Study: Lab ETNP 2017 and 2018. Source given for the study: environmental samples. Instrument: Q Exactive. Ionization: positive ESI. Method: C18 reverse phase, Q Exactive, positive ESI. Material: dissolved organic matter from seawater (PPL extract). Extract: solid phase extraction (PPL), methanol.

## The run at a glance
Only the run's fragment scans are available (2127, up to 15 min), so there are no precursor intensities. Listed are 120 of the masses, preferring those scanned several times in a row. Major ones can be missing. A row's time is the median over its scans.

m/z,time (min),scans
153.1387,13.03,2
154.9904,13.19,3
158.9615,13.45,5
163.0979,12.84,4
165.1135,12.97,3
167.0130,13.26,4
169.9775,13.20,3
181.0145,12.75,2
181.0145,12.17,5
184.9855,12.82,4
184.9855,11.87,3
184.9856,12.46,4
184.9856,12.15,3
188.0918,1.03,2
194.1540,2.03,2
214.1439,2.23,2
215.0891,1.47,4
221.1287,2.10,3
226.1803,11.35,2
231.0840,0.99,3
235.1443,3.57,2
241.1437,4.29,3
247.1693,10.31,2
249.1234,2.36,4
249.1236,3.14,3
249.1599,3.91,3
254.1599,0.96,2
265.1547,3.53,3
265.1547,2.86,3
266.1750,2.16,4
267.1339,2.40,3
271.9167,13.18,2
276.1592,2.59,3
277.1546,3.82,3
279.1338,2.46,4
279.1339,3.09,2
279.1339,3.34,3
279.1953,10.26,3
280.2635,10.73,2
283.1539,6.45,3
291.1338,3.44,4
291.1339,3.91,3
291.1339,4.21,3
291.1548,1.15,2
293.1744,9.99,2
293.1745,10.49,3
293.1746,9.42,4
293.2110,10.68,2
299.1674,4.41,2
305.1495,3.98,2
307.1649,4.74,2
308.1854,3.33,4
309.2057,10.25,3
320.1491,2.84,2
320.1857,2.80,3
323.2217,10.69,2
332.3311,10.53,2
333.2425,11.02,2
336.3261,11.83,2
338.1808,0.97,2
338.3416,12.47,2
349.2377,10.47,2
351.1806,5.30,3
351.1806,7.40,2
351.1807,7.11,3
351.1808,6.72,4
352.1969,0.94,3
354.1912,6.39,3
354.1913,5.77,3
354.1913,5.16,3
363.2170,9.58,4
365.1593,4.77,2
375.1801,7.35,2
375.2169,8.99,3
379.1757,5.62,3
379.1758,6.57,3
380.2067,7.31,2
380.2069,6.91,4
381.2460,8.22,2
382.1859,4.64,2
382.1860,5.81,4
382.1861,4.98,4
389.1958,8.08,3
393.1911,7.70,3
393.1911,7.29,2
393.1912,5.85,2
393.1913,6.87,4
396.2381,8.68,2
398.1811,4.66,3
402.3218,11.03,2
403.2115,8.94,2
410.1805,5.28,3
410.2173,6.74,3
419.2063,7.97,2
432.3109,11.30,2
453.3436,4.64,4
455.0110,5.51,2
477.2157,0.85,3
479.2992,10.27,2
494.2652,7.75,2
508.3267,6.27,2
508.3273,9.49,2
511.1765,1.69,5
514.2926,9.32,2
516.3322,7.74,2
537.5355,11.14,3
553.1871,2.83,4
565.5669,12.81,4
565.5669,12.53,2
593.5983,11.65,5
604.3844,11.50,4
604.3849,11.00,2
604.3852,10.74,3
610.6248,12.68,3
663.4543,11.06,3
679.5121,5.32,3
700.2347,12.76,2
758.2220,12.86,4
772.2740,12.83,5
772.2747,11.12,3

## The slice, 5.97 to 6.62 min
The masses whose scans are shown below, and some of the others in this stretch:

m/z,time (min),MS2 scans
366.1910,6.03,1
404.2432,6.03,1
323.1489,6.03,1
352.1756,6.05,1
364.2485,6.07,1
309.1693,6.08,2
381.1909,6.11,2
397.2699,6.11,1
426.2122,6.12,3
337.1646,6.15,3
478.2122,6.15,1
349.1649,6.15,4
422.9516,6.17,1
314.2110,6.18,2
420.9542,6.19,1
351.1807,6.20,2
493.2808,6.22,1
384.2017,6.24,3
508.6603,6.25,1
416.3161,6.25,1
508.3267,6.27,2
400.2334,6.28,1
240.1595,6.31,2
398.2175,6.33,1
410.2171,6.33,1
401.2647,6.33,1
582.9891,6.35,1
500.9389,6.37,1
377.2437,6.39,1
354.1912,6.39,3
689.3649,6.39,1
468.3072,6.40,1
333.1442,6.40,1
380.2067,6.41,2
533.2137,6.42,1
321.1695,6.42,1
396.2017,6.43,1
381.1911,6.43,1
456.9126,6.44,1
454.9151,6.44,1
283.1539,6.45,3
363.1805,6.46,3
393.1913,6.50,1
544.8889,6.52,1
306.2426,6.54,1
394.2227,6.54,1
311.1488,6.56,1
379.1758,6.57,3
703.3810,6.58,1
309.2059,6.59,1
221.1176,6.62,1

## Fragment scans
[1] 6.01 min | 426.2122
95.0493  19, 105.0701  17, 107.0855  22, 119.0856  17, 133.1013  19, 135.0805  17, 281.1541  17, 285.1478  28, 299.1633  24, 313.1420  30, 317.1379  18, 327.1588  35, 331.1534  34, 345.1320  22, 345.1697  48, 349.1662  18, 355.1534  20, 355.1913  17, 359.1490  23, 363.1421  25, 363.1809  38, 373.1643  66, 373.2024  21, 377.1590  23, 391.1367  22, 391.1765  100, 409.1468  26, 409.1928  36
Likely formula C21H28O8 ([M+NH4]+, ion C21H32NO8+).
Annotated peaks: 95.0493 = C6H7O+; 105.0701 = C8H9+; 107.0855 = C8H11+; 119.0856 = C9H11+; 281.1541 = C19H21O2+; 285.1478 = C18H21O3+; 299.1633 = C19H23O3+; 317.1379 = C18H21O5+; 327.1588 = C20H23O4+; 331.1534 = C19H23O5+; 345.1320 = C19H21O6+; 345.1697 = C20H25O5+; 355.1534 = C21H23O5+; 359.1490 = C20H23O6+; 363.1809 = C20H27O6+ (loss of CH5NO2); 373.1643 = C21H25O6+ (loss of 2 H2O + NH3); 377.1590 = C20H25O7+

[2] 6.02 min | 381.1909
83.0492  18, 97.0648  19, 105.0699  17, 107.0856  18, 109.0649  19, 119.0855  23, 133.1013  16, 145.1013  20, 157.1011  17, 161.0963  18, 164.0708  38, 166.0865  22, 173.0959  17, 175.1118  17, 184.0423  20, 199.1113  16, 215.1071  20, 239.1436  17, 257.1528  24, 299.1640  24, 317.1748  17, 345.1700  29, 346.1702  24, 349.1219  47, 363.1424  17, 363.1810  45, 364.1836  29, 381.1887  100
Ion formula probably C20H29O7+.
Annotated peaks: 83.0492 = C5H7O+; 97.0648 = C6H9O+; 105.0699 = C8H9+; 107.0856 = C8H11+; 109.0649 = C7H9O+; 119.0855 = C9H11+; 157.1011 = C12H13+; 161.0963 = C11H13O+; 173.0959 = C12H13O+; 175.1118 = C12H15O+; 199.1113 = C14H15O+; 215.1071 = C14H15O2+; 239.1436 = C17H19O+; 257.1528 = C17H21O2+; 299.1640 = C19H23O3+; 317.1748 = C19H25O4+ (loss of CH2O2 + H2O); 345.1700 = C20H25O5+ (loss of 2 H2O); 363.1810 = C20H27O6+ (loss of H2O); 381.1887 = C20H29O7+ precursor

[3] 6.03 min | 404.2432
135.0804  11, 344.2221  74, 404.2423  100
Likely formula C23H33NO5 ([M+H]+, ion C23H34NO5+).
Annotated peaks: 344.2221 = C21H30NO3+ (loss of C2H4O2); 404.2423 = C23H34NO5+ precursor

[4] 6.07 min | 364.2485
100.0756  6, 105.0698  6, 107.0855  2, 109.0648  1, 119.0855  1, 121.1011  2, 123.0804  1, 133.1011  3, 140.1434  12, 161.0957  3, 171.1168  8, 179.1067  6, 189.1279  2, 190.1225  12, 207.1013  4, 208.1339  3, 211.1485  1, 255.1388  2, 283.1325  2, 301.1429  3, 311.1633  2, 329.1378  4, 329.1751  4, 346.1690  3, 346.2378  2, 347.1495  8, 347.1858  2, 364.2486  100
Ion formula probably C21H34NO4+.
Annotated peaks: 100.0756 = C5H10NO+; 105.0698 = C8H9+; 107.0855 = C8H11+; 109.0648 = C7H9O+; 119.0855 = C9H11+; 123.0804 = C8H11O+; 140.1434 = C9H18N+; 161.0957 = C11H13O+; 171.1168 = C13H15+; 179.1067 = C11H15O2+; 189.1279 = C13H17O+; 190.1225 = C12H16NO+; 207.1013 = C12H15O3+; 208.1339 = C12H18NO2+; 346.2378 = C21H32NO3+ (loss of H2O); 364.2486 = C21H34NO4+ precursor

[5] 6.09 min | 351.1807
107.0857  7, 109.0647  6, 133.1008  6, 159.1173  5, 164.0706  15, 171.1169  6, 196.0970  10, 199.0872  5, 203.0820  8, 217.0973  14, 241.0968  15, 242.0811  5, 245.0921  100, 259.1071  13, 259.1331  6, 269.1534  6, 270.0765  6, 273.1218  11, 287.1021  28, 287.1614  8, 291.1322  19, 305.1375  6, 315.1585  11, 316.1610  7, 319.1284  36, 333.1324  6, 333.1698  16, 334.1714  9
Composition C19H27O6+; not identified further. A better scan would help confirm this. Much of the strong signal is not assigned to this ion.

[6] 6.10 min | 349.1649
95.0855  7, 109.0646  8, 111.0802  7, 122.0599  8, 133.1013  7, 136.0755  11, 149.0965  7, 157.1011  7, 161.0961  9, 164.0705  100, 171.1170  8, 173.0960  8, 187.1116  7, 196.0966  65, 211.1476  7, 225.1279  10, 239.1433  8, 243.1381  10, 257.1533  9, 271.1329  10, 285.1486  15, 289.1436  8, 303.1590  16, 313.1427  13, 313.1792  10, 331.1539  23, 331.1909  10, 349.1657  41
Likely formula C19H24O6 ([M+H]+, ion C19H25O6+). Much of the strong signal is not assigned to this ion.

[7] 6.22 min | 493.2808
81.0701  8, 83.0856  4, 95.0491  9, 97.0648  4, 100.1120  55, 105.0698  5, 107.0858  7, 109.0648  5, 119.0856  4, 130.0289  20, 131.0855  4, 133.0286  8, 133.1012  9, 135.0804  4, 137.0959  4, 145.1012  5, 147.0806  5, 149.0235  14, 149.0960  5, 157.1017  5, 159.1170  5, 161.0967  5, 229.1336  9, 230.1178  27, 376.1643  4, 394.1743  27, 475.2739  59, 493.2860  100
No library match. No confident formula. Low-mass fragments fit 159.1170 C12H15+, 149.0960 C10H13O+, 137.0959 C9H13O+, 131.0855 C10H11+, 119.0856 C9H11+, 109.0648 C7H9O+, 107.0858 C8H11+, 105.0698 C8H9+, 100.1120 C6H14N+, 97.0648 C6H9O+, 95.0491 C6H7O+, 83.0856 C6H11+, 81.0701 C6H9+.

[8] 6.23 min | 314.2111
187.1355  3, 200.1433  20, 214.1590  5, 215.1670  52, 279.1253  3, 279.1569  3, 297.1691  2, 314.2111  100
Likely formula C20H27NO2 ([M+H]+, ion C20H28NO2+).
Annotated peaks: 200.1433 = C14H18N+; 214.1590 = C15H20N+; 215.1670 = C15H21N+•; 314.2111 = C20H28NO2+ precursor

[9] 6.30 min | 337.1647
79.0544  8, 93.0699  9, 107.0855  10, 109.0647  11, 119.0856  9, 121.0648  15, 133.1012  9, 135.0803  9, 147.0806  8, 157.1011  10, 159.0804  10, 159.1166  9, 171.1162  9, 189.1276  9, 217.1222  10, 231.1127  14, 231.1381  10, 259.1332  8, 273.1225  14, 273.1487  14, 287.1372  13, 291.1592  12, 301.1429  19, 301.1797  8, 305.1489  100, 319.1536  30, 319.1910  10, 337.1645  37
Likely formula C18H24O6 ([M+H]+, ion C18H25O6+).

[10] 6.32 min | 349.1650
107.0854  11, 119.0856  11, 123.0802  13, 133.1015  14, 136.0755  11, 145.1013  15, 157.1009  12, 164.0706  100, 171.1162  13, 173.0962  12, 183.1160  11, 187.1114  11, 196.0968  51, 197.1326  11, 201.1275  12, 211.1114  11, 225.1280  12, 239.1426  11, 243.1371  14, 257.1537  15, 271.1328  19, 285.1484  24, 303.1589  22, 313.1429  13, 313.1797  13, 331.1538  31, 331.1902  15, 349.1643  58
Likely formula C19H24O6 ([M+H]+, ion C19H25O6+).
Annotated peaks: 107.0854 = C8H11+; 119.0856 = C9H11+; 123.0802 = C8H11O+; 157.1009 = C12H13+; 171.1162 = C13H15+; 173.0962 = C12H13O+; 183.1160 = C14H15+; 187.1114 = C13H15O+; 197.1326 = C15H17+; 201.1275 = C14H17O+; 211.1114 = C15H15O+; 225.1280 = C16H17O+; 239.1426 = C17H19O+; 243.1371 = C16H19O2+; 257.1537 = C17H21O2+ (loss of C2H4O4); 271.1328 = C17H19O3+ (loss of C2H6O3); 285.1484 = C18H21O3+ (loss of CH2O2 + H2O); 303.1589 = C18H23O4+ (loss of CH2O2); 313.1429 = C19H21O4+ (loss of 2 H2O); 331.1538 = C19H23O5+ (loss of H2O); 349.1643 = C19H25O6+ precursor

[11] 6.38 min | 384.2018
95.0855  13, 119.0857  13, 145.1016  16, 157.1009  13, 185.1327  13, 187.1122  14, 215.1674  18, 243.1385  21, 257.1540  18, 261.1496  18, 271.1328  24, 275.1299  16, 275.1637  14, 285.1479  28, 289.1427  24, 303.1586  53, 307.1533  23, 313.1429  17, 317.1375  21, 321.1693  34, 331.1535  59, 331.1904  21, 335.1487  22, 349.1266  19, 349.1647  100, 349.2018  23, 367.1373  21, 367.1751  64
Likely formula C19H26O7 ([M+NH4]+, ion C19H30NO7+).
Annotated peaks: 95.0855 = C7H11+; 119.0857 = C9H11+; 157.1009 = C12H13+; 185.1327 = C14H17+; 187.1122 = C13H15O+; 215.1674 = C15H21N+•; 243.1385 = C16H19O2+; 257.1540 = C17H21O2+; 271.1328 = C17H19O3+; 275.1637 = C17H23O3+; 285.1479 = C18H21O3+; 289.1427 = C17H21O4+; 303.1586 = C18H23O4+; 307.1533 = C17H23O5+ (loss of C2H7NO2); 313.1429 = C19H21O4+; 317.1375 = C18H21O5+; 321.1693 = C18H25O5+ (loss of CH5NO2); 331.1535 = C19H23O5+ (loss of 2 H2O + NH3); 335.1487 = C18H23O6+; 349.1647 = C19H25O6+ (loss of H2O + NH3); 367.1751 = C19H27O7+ (loss of NH3)

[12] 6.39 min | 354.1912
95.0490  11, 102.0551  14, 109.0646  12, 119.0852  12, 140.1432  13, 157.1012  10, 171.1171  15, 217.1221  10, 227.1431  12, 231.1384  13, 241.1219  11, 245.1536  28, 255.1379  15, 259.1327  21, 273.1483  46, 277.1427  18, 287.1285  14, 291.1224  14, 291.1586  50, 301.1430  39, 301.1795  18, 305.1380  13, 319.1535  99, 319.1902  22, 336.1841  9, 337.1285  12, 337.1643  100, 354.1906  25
Composition C18H28NO6+; not identified further.
Annotated peaks: 95.0490 = C6H7O+; 109.0646 = C7H9O+; 119.0852 = C9H11+; 157.1012 = C12H13+; 171.1171 = C13H15+; 217.1221 = C14H17O2+; 227.1431 = C16H19O+; 231.1384 = C15H19O2+; 241.1219 = C16H17O2+; 245.1536 = C16H21O2+; 255.1379 = C17H19O2+; 259.1327 = C16H19O3+; 273.1483 = C17H21O3+; 277.1427 = C16H21O4+ (loss of C2H7NO2); 287.1285 = C17H19O4+; 291.1224 = C16H19O5+; 291.1586 = C17H23O4+ (loss of CH5NO2); 301.1430 = C18H21O4+ (loss of 2 H2O + NH3); 305.1380 = C17H21O5+; 319.1535 = C18H23O5+ (loss of H2O + NH3); 337.1643 = C18H25O6+ (loss of NH3); 354.1906 = C18H28NO6+ precursor

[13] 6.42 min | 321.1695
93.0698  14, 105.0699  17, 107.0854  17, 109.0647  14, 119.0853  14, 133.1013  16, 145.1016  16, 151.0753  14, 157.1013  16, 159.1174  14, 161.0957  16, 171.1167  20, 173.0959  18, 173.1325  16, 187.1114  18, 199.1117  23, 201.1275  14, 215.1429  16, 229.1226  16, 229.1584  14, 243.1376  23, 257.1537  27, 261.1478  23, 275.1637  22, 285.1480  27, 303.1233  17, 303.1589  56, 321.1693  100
Composition C18H25O5+; not identified further.
Annotated peaks: 93.0698 = C7H9+; 105.0699 = C8H9+; 107.0854 = C8H11+; 109.0647 = C7H9O+; 119.0853 = C9H11+; 151.0753 = C9H11O2+; 157.1013 = C12H13+; 159.1174 = C12H15+; 161.0957 = C11H13O+; 171.1167 = C13H15+; 173.0959 = C12H13O+; 173.1325 = C13H17+; 187.1114 = C13H15O+; 199.1117 = C14H15O+; 201.1275 = C14H17O+; 215.1429 = C15H19O+; 229.1226 = C15H17O2+ (loss of C3H8O3); 229.1584 = C16H21O+ (loss of C2H4O4); 243.1376 = C16H19O2+ (loss of C2H6O3); 257.1537 = C17H21O2+ (loss of CH2O2 + H2O); 261.1478 = C16H21O3+ (loss of C2H4O2); 275.1637 = C17H23O3+ (loss of CH2O2); 285.1480 = C18H21O3+ (loss of 2 H2O); 303.1589 = C18H23O4+ (loss of H2O); 321.1693 = C18H25O5+ precursor

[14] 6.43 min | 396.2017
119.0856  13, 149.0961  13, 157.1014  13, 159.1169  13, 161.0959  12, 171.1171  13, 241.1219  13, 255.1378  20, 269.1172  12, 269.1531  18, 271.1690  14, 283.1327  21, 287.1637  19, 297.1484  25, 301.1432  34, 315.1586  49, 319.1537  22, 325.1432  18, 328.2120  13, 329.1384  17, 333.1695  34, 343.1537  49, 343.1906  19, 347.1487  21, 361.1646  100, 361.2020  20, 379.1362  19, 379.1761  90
Likely formula C20H26O7 ([M+NH4]+, ion C20H30NO7+).
Annotated peaks: 119.0856 = C9H11+; 149.0961 = C10H13O+; 157.1014 = C12H13+; 159.1169 = C12H15+; 161.0959 = C11H13O+; 171.1171 = C13H15+; 255.1378 = C17H19O2+; 269.1172 = C17H17O3+; 269.1531 = C18H21O2+; 271.1690 = C18H23O2+; 283.1327 = C18H19O3+; 287.1637 = C18H23O3+; 297.1484 = C19H21O3+; 301.1432 = C18H21O4+; 315.1586 = C19H23O4+; 319.1537 = C18H23O5+ (loss of C2H7NO2); 325.1432 = C20H21O4+; 329.1384 = C19H21O5+; 333.1695 = C19H25O5+ (loss of CH5NO2); 343.1537 = C20H23O5+ (loss of 2 H2O + NH3); 347.1487 = C19H23O6+; 361.1646 = C20H25O6+ (loss of H2O + NH3); 379.1761 = C20H27O7+ (loss of NH3)

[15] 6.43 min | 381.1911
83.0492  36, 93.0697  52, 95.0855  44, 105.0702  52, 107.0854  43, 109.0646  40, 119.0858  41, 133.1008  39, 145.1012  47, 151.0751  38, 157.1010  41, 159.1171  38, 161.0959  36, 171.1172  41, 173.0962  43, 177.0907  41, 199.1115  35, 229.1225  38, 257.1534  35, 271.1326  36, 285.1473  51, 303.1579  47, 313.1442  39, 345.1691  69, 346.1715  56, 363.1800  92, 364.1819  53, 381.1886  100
Likely formula C20H28O7 ([M+H]+, ion C20H29O7+).
Annotated peaks: 83.0492 = C5H7O+; 93.0697 = C7H9+; 95.0855 = C7H11+; 105.0702 = C8H9+; 107.0854 = C8H11+; 109.0646 = C7H9O+; 119.0858 = C9H11+; 151.0751 = C9H11O2+; 157.1010 = C12H13+; 159.1171 = C12H15+; 161.0959 = C11H13O+; 171.1172 = C13H15+; 173.0962 = C12H13O+; 177.0907 = C11H13O2+; 199.1115 = C14H15O+; 229.1225 = C15H17O2+; 257.1534 = C17H21O2+; 271.1326 = C17H19O3+; 313.1442 = C19H21O4+; 345.1691 = C20H25O5+ (loss of 2 H2O); 363.1800 = C20H27O6+ (loss of H2O); 381.1886 = C20H29O7+ precursor

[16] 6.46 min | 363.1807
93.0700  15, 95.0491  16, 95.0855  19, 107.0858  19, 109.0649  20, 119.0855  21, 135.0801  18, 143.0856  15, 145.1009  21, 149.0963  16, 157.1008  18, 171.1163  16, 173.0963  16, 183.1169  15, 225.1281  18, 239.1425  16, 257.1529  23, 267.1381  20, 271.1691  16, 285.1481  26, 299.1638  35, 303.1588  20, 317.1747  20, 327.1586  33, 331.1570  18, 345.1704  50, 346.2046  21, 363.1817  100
Composition C20H27O6+; not identified further.
Annotated peaks: 93.0700 = C7H9+; 95.0491 = C6H7O+; 95.0855 = C7H11+; 107.0858 = C8H11+; 109.0649 = C7H9O+; 119.0855 = C9H11+; 143.0856 = C11H11+; 149.0963 = C10H13O+; 157.1008 = C12H13+; 171.1163 = C13H15+; 173.0963 = C12H13O+; 183.1169 = C14H15+; 225.1281 = C16H17O+; 239.1425 = C17H19O+; 257.1529 = C17H21O2+; 267.1381 = C18H19O2+; 271.1691 = C18H23O2+ (loss of C2H4O4); 285.1481 = C18H21O3+ (loss of C2H6O3); 299.1638 = C19H23O3+ (loss of CH2O2 + H2O); 303.1588 = C18H23O4+ (loss of C2H4O2); 317.1747 = C19H25O4+ (loss of CH2O2); 327.1586 = C20H23O4+ (loss of 2 H2O); 345.1704 = C20H25O5+ (loss of H2O); 363.1817 = C20H27O6+ precursor

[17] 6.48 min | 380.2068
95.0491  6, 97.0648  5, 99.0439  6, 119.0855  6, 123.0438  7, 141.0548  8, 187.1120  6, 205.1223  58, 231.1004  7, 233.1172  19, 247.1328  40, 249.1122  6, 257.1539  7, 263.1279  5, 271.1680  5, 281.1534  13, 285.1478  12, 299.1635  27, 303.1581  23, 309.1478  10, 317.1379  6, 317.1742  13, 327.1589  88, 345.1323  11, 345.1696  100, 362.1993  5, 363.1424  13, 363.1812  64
Composition C20H30NO6+; not identified further.
Annotated peaks: 95.0491 = C6H7O+; 97.0648 = C6H9O+; 99.0439 = C5H7O2+; 119.0855 = C9H11+; 123.0438 = C7H7O2+; 141.0548 = C7H9O3+; 187.1120 = C13H15O+; 205.1223 = C13H17O2+; 233.1172 = C14H17O3+; 247.1328 = C15H19O3+; 249.1122 = C14H17O4+; 257.1539 = C17H21O2+; 263.1279 = C15H19O4+; 281.1534 = C19H21O2+; 285.1478 = C18H21O3+; 299.1635 = C19H23O3+; 303.1581 = C18H23O4+ (loss of C2H7NO2); 309.1478 = C20H21O3+; 317.1379 = C18H21O5+; 317.1742 = C19H25O4+ (loss of CH5NO2); 327.1589 = C20H23O4+ (loss of 2 H2O + NH3); 345.1696 = C20H25O5+ (loss of H2O + NH3); 363.1812 = C20H27O6+ (loss of NH3)

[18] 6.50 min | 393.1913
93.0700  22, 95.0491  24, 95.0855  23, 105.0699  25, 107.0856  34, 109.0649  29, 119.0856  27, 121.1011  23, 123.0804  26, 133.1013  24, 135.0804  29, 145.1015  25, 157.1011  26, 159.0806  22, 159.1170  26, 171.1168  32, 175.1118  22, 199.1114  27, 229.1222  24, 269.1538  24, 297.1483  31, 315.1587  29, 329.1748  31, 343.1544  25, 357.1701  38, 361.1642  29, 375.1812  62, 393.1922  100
Likely formula C21H28O7 ([M+H]+, ion C21H29O7+).
Annotated peaks: 93.0700 = C7H9+; 95.0491 = C6H7O+; 95.0855 = C7H11+; 105.0699 = C8H9+; 107.0856 = C8H11+; 109.0649 = C7H9O+; 119.0856 = C9H11+; 123.0804 = C8H11O+; 157.1011 = C12H13+; 159.0806 = C11H11O+; 159.1170 = C12H15+; 171.1168 = C13H15+; 175.1118 = C12H15O+; 199.1114 = C14H15O+; 229.1222 = C15H17O2+; 269.1538 = C18H21O2+; 297.1483 = C19H21O3+; 315.1587 = C19H23O4+ (loss of C2H6O3); 329.1748 = C20H25O4+ (loss of CH2O2 + H2O); 343.1544 = C20H23O5+; 357.1701 = C21H25O5+ (loss of 2 H2O); 361.1642 = C20H25O6+ (loss of CH4O); 375.1812 = C21H27O6+ (loss of H2O); 393.1922 = C21H29O7+ precursor

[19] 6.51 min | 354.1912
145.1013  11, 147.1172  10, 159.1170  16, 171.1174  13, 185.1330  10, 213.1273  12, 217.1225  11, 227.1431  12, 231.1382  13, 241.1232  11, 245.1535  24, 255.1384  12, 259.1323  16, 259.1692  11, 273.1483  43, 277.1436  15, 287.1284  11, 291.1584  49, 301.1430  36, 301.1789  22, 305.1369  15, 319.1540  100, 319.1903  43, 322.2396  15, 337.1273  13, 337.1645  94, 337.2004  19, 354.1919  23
Likely formula C18H24O6 ([M+NH4]+, ion C18H28NO6+).
Annotated peaks: 147.1172 = C11H15+; 159.1170 = C12H15+; 171.1174 = C13H15+; 185.1330 = C14H17+; 213.1273 = C15H17O+; 217.1225 = C14H17O2+; 227.1431 = C16H19O+; 231.1382 = C15H19O2+; 241.1232 = C16H17O2+; 245.1535 = C16H21O2+; 255.1384 = C17H19O2+; 259.1323 = C16H19O3+; 259.1692 = C17H23O2+ (loss of CH5NO4); 273.1483 = C17H21O3+; 277.1436 = C16H21O4+ (loss of C2H7NO2); 287.1284 = C17H19O4+; 291.1584 = C17H23O4+ (loss of CH5NO2); 301.1430 = C18H21O4+ (loss of 2 H2O + NH3); 319.1540 = C18H23O5+ (loss of H2O + NH3); 337.1645 = C18H25O6+ (loss of NH3); 354.1919 = C18H28NO6+ precursor

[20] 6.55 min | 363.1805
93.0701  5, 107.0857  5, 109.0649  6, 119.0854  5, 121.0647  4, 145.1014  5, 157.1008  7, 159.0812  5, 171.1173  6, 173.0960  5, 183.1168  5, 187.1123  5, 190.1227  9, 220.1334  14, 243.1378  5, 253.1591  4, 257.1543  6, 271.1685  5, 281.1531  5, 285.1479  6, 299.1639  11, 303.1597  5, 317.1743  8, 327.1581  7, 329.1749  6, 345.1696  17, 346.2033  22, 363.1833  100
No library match. No confident formula. Neutral losses: H2O to 345.1696, 2 H2O to 327.1581, CH2O2 to 317.1743, CH2O2 + H2O to 299.1639. Low-mass fragments fit 171.1173 C13H15+, 157.1008 C12H13+, 121.0647 C8H9O+, 119.0854 C9H11+, 109.0649 C7H9O+, 107.0857 C8H11+, 93.0701 C7H9+.

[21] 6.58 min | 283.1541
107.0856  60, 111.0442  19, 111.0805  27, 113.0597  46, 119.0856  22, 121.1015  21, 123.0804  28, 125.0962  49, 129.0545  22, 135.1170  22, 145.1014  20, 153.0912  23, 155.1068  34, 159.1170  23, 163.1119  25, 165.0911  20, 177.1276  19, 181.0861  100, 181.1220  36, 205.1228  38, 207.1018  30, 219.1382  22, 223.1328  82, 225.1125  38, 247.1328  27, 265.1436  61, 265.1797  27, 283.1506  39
Composition C15H23O5+; not identified further.
Annotated peaks: 107.0856 = C8H11+; 111.0442 = C6H7O2+; 111.0805 = C7H11O+; 113.0597 = C6H9O2+; 119.0856 = C9H11+; 123.0804 = C8H11O+; 125.0962 = C8H13O+; 129.0545 = C6H9O3+; 135.1170 = C10H15+; 153.0912 = C9H13O2+; 155.1068 = C9H15O2+; 159.1170 = C12H15+; 163.1119 = C11H15O+; 165.0911 = C10H13O2+; 177.1276 = C12H17O+; 181.0861 = C10H13O3+; 181.1220 = C11H17O2+; 205.1228 = C13H17O2+ (loss of C2H6O3); 207.1018 = C12H15O3+ (loss of C3H8O2); 219.1382 = C14H19O2+ (loss of CH2O2 + H2O); 223.1328 = C13H19O3+ (loss of C2H4O2); 225.1125 = C12H17O4+ (loss of C3H6O); 247.1328 = C15H19O3+ (loss of 2 H2O); 265.1436 = C15H21O4+ (loss of H2O); 283.1506 = C15H23O5+ precursor

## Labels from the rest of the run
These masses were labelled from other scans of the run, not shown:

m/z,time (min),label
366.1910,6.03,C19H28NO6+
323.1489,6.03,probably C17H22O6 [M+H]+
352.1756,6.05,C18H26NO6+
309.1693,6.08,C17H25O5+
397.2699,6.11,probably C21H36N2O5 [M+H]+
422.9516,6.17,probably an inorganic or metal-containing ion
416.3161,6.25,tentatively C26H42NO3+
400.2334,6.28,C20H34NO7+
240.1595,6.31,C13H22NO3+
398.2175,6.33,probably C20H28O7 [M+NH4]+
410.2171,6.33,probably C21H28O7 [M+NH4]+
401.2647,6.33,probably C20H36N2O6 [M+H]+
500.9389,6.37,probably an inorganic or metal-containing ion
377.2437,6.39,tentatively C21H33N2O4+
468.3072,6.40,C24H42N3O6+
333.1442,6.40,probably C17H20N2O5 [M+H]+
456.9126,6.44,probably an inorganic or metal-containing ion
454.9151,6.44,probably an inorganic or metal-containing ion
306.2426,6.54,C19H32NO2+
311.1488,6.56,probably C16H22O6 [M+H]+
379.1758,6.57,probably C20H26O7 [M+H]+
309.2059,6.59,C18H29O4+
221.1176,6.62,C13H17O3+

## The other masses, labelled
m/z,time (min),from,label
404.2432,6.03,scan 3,probably C23H33NO5 [M+H]+
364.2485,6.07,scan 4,tentatively C21H34NO4+
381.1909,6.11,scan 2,tentatively C20H29O7+
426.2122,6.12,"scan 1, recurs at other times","probably C21H28O8 [M+NH4]+ (perhaps background, or a peak's tail)"
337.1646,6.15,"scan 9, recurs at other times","probably C18H24O6 [M+H]+ (perhaps background, or a peak's tail)"
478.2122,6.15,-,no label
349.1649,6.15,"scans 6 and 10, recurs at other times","probably C19H24O6 [M+H]+ (the spectrum may be mixed) (perhaps background, or a peak's tail)"
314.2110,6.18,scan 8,probably C20H27NO2 [M+H]+
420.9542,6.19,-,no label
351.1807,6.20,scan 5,probably C19H27O6+ (the spectrum may be mixed)
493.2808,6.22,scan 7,no label
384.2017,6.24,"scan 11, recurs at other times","probably C19H26O7 [M+NH4]+ (perhaps background, or a peak's tail)"
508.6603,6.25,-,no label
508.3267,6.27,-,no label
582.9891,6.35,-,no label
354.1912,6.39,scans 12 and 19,probably C18H24O6 [M+NH4]+
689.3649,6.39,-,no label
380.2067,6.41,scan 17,C20H30NO6+
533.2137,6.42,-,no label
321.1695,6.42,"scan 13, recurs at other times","C18H25O5+ (perhaps background, or a peak's tail)"
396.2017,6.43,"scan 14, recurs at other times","probably C20H26O7 [M+NH4]+ (perhaps background, or a peak's tail)"
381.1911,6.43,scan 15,probably C20H28O7 [M+H]+
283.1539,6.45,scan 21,C15H23O5+
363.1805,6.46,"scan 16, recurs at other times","C20H27O6+ (perhaps background, or a peak's tail)"
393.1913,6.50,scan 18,probably C21H28O7 [M+H]+
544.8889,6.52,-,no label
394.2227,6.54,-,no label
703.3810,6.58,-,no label